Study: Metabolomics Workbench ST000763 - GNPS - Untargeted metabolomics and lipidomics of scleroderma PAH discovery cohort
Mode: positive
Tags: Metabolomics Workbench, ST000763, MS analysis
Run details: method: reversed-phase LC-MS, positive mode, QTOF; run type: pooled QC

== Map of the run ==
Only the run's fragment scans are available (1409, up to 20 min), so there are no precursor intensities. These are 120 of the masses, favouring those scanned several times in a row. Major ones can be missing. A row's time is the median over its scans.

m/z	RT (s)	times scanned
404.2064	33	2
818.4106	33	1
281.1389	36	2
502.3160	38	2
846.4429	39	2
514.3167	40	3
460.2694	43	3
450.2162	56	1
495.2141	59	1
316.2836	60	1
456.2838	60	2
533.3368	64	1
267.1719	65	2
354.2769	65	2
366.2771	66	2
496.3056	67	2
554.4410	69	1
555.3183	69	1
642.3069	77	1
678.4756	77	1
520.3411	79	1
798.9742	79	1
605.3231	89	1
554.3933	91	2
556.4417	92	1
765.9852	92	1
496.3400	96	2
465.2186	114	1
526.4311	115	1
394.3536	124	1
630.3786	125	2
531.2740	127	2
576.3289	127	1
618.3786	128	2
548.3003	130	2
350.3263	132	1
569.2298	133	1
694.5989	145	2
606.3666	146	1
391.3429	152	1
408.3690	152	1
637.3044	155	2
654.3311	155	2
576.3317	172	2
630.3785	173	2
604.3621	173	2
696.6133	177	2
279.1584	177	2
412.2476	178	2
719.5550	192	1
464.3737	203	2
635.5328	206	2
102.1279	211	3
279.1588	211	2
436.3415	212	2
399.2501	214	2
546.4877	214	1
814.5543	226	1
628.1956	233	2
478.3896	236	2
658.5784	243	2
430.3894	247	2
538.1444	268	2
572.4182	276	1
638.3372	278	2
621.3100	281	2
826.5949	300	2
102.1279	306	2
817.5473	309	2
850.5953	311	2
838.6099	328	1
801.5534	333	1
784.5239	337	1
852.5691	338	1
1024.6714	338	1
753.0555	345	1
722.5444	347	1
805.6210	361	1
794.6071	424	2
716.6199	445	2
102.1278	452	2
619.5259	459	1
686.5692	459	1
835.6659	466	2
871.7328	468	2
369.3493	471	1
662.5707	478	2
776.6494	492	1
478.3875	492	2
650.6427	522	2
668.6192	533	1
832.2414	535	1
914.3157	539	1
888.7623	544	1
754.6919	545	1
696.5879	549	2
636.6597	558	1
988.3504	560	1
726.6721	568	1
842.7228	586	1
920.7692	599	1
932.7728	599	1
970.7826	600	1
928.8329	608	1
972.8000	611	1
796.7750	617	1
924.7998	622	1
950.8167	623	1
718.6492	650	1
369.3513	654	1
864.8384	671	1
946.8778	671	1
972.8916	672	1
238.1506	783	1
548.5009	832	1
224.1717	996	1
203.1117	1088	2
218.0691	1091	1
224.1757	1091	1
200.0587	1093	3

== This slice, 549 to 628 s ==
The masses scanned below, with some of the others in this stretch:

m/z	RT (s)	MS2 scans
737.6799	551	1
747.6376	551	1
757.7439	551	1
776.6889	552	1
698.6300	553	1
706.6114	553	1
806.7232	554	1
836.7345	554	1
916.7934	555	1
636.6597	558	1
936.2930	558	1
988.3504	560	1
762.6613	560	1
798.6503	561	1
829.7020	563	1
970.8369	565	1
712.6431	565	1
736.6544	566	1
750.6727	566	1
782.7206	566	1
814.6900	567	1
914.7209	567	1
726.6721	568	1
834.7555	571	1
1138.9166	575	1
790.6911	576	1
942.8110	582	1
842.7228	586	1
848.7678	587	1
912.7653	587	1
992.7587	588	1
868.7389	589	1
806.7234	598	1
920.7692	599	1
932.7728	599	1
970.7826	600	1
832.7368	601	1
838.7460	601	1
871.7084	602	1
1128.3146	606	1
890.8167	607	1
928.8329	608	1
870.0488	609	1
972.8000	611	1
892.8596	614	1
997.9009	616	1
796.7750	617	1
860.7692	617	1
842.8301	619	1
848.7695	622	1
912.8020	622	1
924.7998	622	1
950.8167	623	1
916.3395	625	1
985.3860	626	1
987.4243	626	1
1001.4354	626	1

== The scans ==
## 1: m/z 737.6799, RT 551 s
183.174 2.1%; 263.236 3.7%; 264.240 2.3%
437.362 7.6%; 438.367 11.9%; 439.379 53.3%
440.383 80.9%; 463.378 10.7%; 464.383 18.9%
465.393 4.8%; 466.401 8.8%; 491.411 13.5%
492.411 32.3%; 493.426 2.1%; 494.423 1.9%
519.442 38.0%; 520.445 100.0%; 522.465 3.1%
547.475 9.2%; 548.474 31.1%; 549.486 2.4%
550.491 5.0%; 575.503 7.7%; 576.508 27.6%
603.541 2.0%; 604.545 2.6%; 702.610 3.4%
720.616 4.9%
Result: Tentative composition C46H90NO5+. The selected precursor is its M+1 isotope peak.

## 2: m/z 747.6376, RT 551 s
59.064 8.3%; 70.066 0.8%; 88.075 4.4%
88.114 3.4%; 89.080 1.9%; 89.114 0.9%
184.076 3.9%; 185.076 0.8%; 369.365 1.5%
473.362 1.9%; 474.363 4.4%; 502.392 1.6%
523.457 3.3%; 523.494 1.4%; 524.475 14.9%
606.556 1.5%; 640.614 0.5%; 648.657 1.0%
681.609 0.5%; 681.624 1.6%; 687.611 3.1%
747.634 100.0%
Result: By mass alone: 88.075 C4H10NO+, 70.066 C4H8N+. No confident formula. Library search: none.

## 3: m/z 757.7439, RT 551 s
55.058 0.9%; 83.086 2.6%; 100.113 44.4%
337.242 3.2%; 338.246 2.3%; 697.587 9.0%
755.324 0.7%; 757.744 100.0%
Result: By mass alone: 100.113 C6H14N+, 83.086 C6H11+. No confident formula. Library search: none.

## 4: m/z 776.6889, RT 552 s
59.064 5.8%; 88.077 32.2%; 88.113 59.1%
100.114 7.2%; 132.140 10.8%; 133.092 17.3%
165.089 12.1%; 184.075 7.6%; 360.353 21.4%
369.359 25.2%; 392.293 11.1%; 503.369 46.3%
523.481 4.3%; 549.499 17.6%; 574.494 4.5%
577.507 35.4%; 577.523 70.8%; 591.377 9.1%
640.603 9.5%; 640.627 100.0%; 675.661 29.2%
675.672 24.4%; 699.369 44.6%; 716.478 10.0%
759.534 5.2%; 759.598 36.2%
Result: By mass alone: 88.113 C5H14N+, 88.077 C4H10NO+. No confident formula. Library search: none.

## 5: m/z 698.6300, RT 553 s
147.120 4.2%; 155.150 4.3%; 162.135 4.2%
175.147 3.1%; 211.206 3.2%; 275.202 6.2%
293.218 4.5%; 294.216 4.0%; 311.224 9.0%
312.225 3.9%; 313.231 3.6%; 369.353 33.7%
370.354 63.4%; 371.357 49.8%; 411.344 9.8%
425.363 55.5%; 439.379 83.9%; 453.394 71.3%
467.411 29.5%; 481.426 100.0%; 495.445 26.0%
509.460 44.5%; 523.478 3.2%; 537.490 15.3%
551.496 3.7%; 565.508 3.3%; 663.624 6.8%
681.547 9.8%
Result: Composition C42H84NO6+; not identified further. Estimated probability 1.00. Likely class: Glycerolipids.

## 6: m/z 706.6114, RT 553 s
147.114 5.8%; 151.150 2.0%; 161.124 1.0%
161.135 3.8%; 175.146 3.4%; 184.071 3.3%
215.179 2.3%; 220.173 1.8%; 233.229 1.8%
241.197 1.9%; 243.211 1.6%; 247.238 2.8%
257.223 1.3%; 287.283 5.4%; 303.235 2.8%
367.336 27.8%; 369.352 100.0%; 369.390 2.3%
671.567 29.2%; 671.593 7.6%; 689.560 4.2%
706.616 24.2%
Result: Likely the lipid CE 20:4;O (C47H76O3, [M+NH4]+). Estimated probability 0.77.

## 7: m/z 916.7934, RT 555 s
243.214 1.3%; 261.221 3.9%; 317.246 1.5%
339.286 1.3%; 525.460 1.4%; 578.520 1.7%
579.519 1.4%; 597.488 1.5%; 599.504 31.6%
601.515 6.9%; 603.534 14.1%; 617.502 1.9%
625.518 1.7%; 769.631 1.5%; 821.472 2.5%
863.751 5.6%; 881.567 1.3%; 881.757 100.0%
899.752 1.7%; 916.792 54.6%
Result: C57H102O7, [M+NH4]+: TG 54:4;O or an isomer (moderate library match). Class: triacylglycerol.

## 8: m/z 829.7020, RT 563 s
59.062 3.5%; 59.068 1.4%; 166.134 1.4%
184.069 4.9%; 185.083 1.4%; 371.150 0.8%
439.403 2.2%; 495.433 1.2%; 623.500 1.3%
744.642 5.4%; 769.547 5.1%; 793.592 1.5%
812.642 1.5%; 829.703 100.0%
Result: Composition C51H93N2O6+; not identified further. This ion alone may not settle the call. Estimated probability 0.95.

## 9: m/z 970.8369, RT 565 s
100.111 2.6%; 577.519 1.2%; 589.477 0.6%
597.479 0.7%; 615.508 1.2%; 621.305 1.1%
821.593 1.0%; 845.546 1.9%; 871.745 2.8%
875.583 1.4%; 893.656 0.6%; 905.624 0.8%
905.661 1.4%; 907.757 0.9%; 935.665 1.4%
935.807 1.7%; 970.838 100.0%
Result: Mass differences fit H2O + NH3 to 935.807. By mass alone: 100.111 C6H14N+. No confident formula. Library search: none.

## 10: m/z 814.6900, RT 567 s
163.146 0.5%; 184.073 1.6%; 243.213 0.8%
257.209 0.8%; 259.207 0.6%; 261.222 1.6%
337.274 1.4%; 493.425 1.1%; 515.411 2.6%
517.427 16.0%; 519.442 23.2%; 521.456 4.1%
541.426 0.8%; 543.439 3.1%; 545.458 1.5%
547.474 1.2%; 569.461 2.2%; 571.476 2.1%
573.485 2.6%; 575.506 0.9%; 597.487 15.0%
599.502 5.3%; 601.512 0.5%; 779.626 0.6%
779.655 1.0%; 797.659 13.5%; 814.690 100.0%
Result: Composition C51H92NO6+; not identified further. Estimated probability 0.97. Likely class: Glycerolipids.

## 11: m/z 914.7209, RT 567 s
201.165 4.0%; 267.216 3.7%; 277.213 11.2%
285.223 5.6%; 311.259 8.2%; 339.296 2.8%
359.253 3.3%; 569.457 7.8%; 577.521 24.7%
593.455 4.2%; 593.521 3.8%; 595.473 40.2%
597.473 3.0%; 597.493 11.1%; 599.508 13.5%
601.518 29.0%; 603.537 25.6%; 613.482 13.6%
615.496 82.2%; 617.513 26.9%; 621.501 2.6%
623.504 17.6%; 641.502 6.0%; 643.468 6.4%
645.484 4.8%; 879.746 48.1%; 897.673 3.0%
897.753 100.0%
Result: Level 3: TG 56:11 | C59H92O6 | [M+NH4]+.

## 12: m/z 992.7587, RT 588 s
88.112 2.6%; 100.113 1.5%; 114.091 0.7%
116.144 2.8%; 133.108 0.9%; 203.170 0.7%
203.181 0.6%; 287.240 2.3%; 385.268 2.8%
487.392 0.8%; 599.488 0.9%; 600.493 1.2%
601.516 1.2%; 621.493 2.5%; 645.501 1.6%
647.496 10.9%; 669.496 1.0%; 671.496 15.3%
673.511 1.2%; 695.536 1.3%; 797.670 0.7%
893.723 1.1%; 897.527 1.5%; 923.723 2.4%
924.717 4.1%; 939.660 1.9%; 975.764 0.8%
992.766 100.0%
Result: By mass alone: 116.144 C7H18N+, 100.113 C6H14N+, 88.112 C5H14N+. No confident formula. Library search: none.

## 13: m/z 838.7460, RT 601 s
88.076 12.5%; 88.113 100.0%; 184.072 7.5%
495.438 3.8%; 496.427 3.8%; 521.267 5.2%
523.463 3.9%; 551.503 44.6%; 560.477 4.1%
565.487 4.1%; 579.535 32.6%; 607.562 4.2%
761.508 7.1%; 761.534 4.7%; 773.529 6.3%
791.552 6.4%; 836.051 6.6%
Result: By mass alone: 88.113 C5H14N+, 88.076 C4H10NO+. No confident formula. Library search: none.

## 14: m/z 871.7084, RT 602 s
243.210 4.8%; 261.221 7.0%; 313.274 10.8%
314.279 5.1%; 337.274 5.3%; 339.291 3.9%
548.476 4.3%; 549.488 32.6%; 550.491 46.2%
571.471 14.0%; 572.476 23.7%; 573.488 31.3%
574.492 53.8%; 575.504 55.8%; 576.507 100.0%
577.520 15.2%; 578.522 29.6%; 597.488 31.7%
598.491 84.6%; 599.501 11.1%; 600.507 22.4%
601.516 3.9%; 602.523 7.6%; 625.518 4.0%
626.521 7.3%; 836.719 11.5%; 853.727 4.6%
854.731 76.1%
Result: Tentative composition C53H100KO6+. This ion alone may not settle the call. Estimated probability 0.54.

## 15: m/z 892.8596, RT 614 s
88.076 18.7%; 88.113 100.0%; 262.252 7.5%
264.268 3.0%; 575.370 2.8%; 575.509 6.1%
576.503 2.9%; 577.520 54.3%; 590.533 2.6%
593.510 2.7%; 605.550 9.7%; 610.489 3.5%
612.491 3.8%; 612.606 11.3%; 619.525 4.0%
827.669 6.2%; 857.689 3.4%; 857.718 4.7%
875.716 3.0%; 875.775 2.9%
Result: By mass alone: 88.113 C5H14N+, 88.076 C4H10NO+. No confident formula. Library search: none.

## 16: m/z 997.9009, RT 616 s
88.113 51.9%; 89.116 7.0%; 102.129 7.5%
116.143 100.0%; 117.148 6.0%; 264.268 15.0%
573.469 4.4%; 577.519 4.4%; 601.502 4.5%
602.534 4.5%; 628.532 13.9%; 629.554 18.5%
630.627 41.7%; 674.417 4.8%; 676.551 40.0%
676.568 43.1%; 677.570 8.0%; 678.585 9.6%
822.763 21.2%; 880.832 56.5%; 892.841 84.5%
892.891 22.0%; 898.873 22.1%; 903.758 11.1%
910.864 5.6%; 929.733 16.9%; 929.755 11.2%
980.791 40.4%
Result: Tentative composition C64H118NO6+. The selected precursor is its M+1 isotope peak. Estimated probability 0.76.

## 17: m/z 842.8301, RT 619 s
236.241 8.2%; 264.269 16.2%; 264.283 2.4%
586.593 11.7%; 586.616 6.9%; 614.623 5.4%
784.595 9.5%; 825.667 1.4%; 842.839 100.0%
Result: A weak lead: Cer 56:3;O2, C56H107NO3, [M+H]+. Estimated probability 0.59.

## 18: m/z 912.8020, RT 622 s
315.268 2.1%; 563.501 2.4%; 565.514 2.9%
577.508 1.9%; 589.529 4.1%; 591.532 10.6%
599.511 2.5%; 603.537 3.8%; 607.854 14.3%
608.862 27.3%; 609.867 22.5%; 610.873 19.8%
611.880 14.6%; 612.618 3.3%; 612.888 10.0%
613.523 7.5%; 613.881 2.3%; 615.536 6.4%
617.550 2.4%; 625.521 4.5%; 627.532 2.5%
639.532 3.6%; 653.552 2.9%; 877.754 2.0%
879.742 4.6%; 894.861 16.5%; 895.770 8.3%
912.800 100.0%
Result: Tentative composition C58H106NO6+.

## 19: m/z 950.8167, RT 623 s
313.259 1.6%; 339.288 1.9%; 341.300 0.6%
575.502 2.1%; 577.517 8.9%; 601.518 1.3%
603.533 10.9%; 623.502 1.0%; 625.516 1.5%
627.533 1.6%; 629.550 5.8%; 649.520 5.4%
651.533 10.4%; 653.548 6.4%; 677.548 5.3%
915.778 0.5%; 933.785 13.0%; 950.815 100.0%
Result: Composition C61H108NO6+; not identified further.

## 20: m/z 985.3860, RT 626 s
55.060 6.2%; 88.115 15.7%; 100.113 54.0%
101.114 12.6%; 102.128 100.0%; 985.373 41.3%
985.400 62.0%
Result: By mass alone: 102.128 C6H16N+, 100.113 C6H14N+. No confident formula. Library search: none.

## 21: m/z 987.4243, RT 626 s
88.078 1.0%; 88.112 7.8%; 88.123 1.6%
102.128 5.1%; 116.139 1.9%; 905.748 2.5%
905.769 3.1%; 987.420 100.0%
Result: By mass alone: 102.128 C6H16N+, 88.112 C5H14N+. No confident formula. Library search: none.

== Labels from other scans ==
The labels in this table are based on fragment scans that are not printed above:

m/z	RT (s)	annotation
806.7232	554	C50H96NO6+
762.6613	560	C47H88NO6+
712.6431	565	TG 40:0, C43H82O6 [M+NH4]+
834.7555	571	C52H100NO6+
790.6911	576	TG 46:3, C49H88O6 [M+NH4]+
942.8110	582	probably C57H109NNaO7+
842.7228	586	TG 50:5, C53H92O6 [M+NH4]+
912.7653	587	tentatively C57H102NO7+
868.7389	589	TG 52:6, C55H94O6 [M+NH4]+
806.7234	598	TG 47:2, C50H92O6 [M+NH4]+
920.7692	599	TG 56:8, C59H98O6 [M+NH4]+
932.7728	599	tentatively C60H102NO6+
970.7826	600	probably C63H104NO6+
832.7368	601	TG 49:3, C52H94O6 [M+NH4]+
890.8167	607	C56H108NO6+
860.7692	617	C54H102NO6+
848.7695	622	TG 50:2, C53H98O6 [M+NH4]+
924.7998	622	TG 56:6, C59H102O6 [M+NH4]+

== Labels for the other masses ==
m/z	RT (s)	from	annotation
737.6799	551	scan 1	perhaps an isotope peak of C46H90NO5+
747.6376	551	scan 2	unassigned
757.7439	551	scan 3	unassigned
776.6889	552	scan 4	unassigned
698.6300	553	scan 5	C42H84NO6+
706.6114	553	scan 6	likely CE 20:4;O, C47H76O3 [M+NH4]+
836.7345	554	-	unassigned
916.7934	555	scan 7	tentatively TG 54:4;O or an isomer, C57H102O7 [M+NH4]+
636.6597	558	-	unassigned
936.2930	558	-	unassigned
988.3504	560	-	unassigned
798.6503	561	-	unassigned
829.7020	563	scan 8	probably C51H93N2O6+
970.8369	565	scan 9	unassigned
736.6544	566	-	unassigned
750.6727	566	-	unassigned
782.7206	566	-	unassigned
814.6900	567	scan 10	C51H92NO6+
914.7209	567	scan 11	TG 56:11, C59H92O6 [M+NH4]+
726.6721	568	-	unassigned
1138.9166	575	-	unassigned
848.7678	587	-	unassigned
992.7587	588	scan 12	unassigned
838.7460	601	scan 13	unassigned
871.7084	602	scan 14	tentatively C53H100KO6+
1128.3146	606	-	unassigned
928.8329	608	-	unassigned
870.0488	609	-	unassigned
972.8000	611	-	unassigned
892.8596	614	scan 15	unassigned
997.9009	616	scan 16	perhaps an isotope peak of C64H118NO6+
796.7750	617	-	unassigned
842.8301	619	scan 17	tentatively Cer 56:3;O2, C56H107NO3 [M+H]+
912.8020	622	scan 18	tentatively C58H106NO6+
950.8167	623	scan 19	probably C61H108NO6+
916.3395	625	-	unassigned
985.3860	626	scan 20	unassigned
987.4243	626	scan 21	unassigned
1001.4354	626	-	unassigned